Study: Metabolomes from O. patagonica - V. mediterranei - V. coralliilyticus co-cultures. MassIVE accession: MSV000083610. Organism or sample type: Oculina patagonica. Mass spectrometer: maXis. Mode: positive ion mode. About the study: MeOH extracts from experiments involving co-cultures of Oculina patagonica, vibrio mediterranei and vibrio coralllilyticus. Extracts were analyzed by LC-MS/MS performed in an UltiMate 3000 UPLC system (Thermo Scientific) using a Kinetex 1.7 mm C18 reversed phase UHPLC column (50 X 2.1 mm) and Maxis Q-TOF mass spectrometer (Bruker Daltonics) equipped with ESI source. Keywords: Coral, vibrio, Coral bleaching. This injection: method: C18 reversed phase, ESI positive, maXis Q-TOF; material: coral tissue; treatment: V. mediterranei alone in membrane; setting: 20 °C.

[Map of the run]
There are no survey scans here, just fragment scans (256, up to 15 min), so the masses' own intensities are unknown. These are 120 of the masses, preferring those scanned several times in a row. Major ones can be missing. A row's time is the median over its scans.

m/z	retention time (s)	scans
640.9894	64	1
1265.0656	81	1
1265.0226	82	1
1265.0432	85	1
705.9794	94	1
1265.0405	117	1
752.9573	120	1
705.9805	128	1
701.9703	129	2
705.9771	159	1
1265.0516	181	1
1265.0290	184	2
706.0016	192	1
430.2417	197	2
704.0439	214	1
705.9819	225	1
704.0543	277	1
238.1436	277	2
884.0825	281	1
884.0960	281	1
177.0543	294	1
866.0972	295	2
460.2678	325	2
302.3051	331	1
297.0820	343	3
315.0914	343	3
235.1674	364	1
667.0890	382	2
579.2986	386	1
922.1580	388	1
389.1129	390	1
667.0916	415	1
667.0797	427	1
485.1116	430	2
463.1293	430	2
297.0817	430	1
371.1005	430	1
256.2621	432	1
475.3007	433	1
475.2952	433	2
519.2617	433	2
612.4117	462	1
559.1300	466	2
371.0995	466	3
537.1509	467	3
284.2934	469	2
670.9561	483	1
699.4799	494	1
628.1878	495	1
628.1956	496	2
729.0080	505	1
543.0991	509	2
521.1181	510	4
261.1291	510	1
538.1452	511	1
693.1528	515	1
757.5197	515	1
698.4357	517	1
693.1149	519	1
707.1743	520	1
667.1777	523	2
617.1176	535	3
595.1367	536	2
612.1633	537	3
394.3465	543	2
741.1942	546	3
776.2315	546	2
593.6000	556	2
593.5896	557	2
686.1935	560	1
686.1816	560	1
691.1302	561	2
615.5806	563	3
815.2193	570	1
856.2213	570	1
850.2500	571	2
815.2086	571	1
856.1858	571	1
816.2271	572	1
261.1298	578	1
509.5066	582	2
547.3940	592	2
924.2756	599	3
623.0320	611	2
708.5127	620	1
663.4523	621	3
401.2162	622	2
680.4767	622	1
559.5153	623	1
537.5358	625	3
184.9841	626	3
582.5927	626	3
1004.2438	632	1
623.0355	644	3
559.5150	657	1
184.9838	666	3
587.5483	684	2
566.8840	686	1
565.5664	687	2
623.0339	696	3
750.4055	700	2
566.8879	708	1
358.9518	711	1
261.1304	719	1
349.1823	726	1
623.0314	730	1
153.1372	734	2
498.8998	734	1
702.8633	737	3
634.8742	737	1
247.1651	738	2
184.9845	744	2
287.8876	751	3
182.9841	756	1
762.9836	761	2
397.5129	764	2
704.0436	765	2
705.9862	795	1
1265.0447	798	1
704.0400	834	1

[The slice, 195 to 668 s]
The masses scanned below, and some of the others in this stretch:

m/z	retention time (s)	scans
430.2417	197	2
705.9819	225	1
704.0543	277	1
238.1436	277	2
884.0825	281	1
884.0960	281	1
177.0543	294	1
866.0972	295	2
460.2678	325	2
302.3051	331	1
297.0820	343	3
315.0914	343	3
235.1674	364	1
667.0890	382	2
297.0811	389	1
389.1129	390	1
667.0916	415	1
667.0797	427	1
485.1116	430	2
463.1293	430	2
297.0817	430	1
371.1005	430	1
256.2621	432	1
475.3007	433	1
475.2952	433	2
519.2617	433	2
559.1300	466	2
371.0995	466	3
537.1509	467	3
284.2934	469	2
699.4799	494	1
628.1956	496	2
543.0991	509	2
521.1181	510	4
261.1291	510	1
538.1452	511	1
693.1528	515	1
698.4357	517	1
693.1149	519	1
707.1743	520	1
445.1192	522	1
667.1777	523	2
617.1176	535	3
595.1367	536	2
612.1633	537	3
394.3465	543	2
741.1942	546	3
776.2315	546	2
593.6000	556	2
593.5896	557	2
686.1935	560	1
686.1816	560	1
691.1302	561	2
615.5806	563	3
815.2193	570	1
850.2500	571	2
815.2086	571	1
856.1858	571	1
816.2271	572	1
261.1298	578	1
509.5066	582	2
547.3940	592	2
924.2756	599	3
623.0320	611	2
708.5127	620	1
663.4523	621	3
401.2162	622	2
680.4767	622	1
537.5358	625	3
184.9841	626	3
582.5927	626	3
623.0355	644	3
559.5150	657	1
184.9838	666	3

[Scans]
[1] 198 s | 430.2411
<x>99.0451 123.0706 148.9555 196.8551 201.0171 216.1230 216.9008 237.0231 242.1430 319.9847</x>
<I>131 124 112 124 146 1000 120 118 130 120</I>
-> Likely COC(=O)CCC(=O)OCCN1C(C)(C)CC(OC(=O)CCC(=O)OC)CC1(C)C (C21H35NO8, [M+H]+). This scan alone may not settle the call. (p = 0.73).
Chance of each structure for C21H35NO8 [M+H]+:
  73% COC(=O)CCC(=O)OCCN1C(C)(C)CC(OC(=O)CCC(=O)OC)CC1(C)C
  27% something else
Peaks:
  99.0451: C5H7O2+
  216.1230: C10H18NO4+

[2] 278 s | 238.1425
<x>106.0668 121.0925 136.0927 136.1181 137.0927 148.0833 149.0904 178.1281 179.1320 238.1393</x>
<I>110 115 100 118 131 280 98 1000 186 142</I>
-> The ion is C13H20NO3+. This scan alone may not settle the call. Much of the strong signal is not assigned to this ion.

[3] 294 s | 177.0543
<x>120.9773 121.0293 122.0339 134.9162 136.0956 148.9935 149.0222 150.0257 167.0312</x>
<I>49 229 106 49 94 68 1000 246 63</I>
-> The ion is C10H9O3+. This scan alone may not settle the call. (p = 0.98).
Chance of each structure for C10H10O4 [M+H-H2O]+:
  32% Monoethyl phthalate, CCOC(=O)c1ccccc1C(=O)O
  68% something else
Peaks:
  121.0293: C7H5O2+
  149.0222: C8H5O3+

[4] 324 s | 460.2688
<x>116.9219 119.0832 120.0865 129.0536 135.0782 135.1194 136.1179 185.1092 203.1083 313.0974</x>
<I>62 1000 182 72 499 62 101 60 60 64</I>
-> The ion is C26H38NO6+. This scan alone may not settle the call. Much of the strong signal is not assigned to this ion.

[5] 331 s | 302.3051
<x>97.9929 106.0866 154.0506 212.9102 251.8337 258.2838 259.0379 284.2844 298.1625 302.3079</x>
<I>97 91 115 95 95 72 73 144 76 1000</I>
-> The ion is C18H40NO2+.

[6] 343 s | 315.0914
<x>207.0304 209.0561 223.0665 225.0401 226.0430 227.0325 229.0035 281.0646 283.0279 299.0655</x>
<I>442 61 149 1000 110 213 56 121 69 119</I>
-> Likely siloxane background ion. This scan alone may not settle the call. (p = 0.93)

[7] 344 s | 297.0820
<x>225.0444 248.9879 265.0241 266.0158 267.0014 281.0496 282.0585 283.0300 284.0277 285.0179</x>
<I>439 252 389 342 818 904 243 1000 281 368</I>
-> Likely siloxane background ion. This scan alone may not settle the call. (p = 0.93)

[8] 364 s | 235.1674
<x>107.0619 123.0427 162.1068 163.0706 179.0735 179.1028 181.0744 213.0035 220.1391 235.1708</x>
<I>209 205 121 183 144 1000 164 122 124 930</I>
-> The ion is C15H23O2+. This scan alone may not settle the call. Much of the strong signal is not assigned to this ion.

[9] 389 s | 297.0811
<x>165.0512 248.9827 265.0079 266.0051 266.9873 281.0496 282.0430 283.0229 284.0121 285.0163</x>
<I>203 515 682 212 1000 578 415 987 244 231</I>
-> Likely siloxane background ion. This scan alone may not settle the call. (p = 0.93)

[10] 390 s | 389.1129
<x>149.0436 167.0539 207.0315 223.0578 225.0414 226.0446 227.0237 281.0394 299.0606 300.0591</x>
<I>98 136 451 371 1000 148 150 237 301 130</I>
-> Likely siloxane background ion. (p = 0.78)

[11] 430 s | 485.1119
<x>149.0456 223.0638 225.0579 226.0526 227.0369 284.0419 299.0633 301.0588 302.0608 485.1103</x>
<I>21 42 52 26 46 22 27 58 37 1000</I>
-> Likely siloxane background ion. (p = 0.71)

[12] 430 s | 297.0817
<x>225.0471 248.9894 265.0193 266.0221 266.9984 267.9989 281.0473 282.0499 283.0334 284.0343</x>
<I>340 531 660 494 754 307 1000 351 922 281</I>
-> Likely siloxane background ion. This scan alone may not settle the call. (p = 0.93)

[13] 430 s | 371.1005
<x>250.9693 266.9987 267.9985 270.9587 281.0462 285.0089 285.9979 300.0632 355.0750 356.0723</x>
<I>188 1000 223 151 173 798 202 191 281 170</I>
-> Likely siloxane background ion. This scan alone may not settle the call. (p = 0.93)

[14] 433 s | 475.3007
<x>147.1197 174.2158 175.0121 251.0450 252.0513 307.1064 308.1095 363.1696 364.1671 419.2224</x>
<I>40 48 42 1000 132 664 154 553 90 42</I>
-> Likely formula C28H43O4P ([M+H]+, ion C28H44O4P+). (p = 0.84). Likely class: Organic phosphoric acids and derivatives. This scan alone may not settle the call.
Peaks:
  251.0450: C12H12O4P+
  363.1696: C20H28O4P+

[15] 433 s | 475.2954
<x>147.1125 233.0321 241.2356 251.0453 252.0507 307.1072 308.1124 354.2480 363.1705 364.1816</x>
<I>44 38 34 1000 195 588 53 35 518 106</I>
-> Likely formula C28H43O4P ([M+H]+, ion C28H44O4P+). (p = 0.88). Likely class: Organic phosphoric acids and derivatives.
Peaks:
  251.0453: C12H12O4P+
  307.1072: C16H20O4P+
  363.1705: C20H28O4P+

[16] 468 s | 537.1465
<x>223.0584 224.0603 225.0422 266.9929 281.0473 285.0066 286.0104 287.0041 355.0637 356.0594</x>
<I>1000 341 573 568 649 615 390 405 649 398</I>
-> Likely siloxane background ion. This scan alone may not settle the call. (p = 0.93)

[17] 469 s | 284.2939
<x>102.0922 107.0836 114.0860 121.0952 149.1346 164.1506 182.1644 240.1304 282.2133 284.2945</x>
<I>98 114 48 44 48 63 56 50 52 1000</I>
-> Likely formula C18H37NO ([M+H]+, ion C18H38NO+).

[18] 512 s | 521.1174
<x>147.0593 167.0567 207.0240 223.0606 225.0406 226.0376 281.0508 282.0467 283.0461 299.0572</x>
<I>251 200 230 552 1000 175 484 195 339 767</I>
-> Likely siloxane background ion. This scan alone may not settle the call. (p = 0.93)

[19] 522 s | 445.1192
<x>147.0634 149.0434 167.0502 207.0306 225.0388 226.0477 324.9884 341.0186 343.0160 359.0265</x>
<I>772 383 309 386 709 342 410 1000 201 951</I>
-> Likely siloxane background ion. This scan alone may not settle the call. (p = 0.93)

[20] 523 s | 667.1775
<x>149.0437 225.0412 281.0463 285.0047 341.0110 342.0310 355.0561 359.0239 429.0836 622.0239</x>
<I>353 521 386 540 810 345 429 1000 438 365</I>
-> Likely siloxane background ion. This scan alone may not settle the call. (p = 0.93)

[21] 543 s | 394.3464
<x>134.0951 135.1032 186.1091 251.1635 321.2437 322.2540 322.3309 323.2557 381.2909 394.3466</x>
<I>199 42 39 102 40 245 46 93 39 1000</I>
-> The ion is C28H44N+. This scan alone may not settle the call.

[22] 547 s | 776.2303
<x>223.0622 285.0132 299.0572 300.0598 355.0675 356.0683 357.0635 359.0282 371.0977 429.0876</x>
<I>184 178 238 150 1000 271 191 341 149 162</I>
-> Likely siloxane background ion. This scan alone may not settle the call. (p = 0.93)

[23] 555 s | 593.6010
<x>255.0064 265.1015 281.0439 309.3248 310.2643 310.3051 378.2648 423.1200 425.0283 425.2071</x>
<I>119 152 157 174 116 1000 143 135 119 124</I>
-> Ion formula probably C38H77N2O2+. Much of the strong signal is not assigned to this ion.

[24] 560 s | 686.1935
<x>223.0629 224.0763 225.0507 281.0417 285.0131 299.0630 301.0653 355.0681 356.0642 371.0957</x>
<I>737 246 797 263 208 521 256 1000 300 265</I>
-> Ion formula probably C29H36NO18+. (p = 0.62).
Peaks:
  224.0763: C7H14NO7+
  299.0630: C9H15O11+
  355.0681: C15H15O10+
  356.0642: C14H14NO10+
  371.0957: C16H19O10+

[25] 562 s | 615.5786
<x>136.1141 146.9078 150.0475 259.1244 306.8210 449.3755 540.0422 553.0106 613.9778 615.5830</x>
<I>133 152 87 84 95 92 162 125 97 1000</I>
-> Ion formula probably C38H76N2NaO2+. Another ion of the same compound would help confirm this.

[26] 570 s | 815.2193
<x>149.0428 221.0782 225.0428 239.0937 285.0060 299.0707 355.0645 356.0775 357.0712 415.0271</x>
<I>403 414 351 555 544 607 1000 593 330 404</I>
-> Likely siloxane background ion. This scan alone may not settle the call. (p = 0.93)

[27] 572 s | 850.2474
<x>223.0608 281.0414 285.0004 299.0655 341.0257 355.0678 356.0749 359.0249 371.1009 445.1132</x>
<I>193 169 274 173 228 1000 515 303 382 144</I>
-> Likely siloxane background ion. This scan alone may not settle the call. (p = 0.93)

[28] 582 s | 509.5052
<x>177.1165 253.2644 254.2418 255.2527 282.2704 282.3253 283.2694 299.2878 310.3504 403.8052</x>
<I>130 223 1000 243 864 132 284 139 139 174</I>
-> The ion is C32H65N2O2+. This scan alone may not settle the call. Much of the strong signal is not assigned to this ion.

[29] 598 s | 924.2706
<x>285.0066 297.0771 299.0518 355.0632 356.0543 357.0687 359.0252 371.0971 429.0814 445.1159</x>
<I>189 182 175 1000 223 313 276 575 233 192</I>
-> Likely siloxane background ion. This scan alone may not settle the call. (p = 0.93)

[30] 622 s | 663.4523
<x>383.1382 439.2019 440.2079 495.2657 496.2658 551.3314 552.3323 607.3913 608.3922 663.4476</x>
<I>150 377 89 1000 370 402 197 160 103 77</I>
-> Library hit: Tris(2,4-di-tert-butylphenyl)phosphate; C42H63O4P; [M+H]+; CC(C)(C)c1ccc(OP(=O)(Oc2ccc(C(C)(C)C)cc2C(C)(C)C)Oc2ccc(C(C)(C)C)cc2C(C)(C)C)c(C(C)(C)C)c1. (Organic acids and derivatives / Organic phosphoric acids and derivatives).
Peaks:
  383.1382: C22H24O4P+
  439.2019: C26H32O4P+
  495.2657: C30H40O4P+
  551.3314: C34H48O4P+
  607.3913: C38H56O4P+
  663.4476: C42H64O4P+ precursor

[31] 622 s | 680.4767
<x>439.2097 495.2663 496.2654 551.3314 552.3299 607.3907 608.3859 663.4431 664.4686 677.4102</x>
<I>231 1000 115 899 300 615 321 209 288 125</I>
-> Comes out with scan 30, and together they fit one molecule, C42H63O4P, as [M+H]+ there and [M+NH4]+ here. So this ion is probably C42H67NO4P+.
Peaks:
  495.2663: C30H40O4P+
  496.2654: C29H39NO4P+
  551.3314: C34H48O4P+
  607.3907: C38H56O4P+
  608.3859: C37H55NO4P+

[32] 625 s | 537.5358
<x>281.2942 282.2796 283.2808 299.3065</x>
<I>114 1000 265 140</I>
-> Tentatively N-[2-(hexadecanoylamino)ethyl]hexadecanamide, CCCCCCCCCCCCCCCC(=O)NCCNC(=O)CCCCCCCCCCCCCCC or a related isomer (C34H68N2O2, [M+H]+). (p = 0.59). Likely class: Fatty Acyls. This scan alone may not settle the call.
Peaks:
  281.2942: C18H37N2+
  282.2796: C18H36NO+
  299.3065: C18H39N2O+

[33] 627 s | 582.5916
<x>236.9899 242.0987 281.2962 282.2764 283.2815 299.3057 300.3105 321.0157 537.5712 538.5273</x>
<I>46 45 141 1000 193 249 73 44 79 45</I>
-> Ion formula probably C36H76N3O2+. This scan alone may not settle the call.

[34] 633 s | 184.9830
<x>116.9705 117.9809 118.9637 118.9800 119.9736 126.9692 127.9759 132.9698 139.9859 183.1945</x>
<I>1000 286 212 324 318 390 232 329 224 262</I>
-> Likely inorganic or metal-containing ion. This scan alone may not settle the call. (p = 0.69)

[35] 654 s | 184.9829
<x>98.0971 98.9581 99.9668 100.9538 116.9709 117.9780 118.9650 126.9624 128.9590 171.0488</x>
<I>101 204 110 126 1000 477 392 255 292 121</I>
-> Likely inorganic or metal-containing ion. (p = 0.80)

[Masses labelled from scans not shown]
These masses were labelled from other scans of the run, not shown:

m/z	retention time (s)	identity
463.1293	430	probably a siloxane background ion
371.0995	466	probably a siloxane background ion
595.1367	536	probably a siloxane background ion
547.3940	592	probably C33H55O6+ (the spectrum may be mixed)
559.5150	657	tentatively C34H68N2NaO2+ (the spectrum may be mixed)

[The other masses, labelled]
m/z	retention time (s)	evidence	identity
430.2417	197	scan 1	likely COC(=O)CCC(=O)OCCN1C(C)(C)CC(OC(=O)CCC(=O)OC)CC1(C)C, C21H35NO8 [M+H]+, usually a lab contaminant
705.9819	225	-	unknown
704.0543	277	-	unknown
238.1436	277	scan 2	probably C13H20NO3+ (the spectrum may be mixed)
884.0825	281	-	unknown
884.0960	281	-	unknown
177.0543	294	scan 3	probably C10H9O3+
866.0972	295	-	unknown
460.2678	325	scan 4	probably C26H38NO6+ (the spectrum may be mixed)
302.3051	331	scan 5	probably C18H40NO2+
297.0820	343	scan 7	probably a siloxane background ion
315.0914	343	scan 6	probably a siloxane background ion
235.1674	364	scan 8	probably C15H23O2+ (the spectrum may be mixed)
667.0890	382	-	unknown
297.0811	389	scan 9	probably a siloxane background ion
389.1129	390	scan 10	probably a siloxane background ion
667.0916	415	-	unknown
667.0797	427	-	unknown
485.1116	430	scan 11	probably a siloxane background ion
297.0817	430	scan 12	probably a siloxane background ion
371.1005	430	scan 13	probably a siloxane background ion
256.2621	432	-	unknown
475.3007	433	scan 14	probably C28H43O4P [M+H]+
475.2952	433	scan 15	probably C28H43O4P [M+H]+
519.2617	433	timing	probably [M+2Na-H]+ of the molecule that gives 475.2952 (C28H43O4P)
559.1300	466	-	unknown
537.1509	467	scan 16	probably a siloxane background ion
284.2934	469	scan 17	probably C18H37NO [M+H]+
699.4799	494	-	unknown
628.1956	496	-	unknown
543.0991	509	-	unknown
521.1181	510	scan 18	probably a siloxane background ion
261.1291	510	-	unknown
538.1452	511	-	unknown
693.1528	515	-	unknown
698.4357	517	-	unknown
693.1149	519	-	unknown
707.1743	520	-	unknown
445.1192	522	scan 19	probably a siloxane background ion
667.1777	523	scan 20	probably a siloxane background ion
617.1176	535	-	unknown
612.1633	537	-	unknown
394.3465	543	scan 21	probably C28H44N+
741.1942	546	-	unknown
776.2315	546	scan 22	probably a siloxane background ion
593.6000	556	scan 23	tentatively C38H77N2O2+ (the spectrum may be mixed)
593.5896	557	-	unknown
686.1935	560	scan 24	tentatively C29H36NO18+
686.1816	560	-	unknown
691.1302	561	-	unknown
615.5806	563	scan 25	tentatively C38H76N2NaO2+
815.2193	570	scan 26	probably a siloxane background ion
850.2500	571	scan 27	probably a siloxane background ion
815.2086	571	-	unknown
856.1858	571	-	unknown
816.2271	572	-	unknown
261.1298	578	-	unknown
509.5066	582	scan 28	probably C32H65N2O2+ (the spectrum may be mixed)
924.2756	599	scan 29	probably a siloxane background ion
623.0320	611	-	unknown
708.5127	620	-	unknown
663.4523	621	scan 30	putatively Tris(2,4-di-tert-butylphenyl)phosphate, C42H63O4P [M+H]+, usually a lab contaminant
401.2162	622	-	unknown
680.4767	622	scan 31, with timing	probably [M+NH4]+ of the molecule that gives 663.4523 (putatively Tris(2,4-di-tert-butylphenyl)phosphate), usually a lab contaminant
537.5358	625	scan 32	tentatively N-[2-(hexadecanoylamino)ethyl]hexadecanamide or an isomer, C34H68N2O2 [M+H]+, usually a lab contaminant
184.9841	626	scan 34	probably an inorganic or metal-containing ion
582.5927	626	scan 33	tentatively C36H76N3O2+
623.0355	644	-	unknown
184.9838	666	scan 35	probably an inorganic or metal-containing ion

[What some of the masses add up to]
- At 433 s, 2 masses probably come from one molecule, C28H43O4P: 475.2952 [M+H]+ and 519.2617 [M+2Na-H]+.
- At 621 s, 2 masses probably come from one molecule, putatively Tris(2,4-di-tert-butylphenyl)phosphate (C42H63O4P), usually a lab contaminant: 663.4523 [M+H]+ and 680.4767 [M+NH4]+.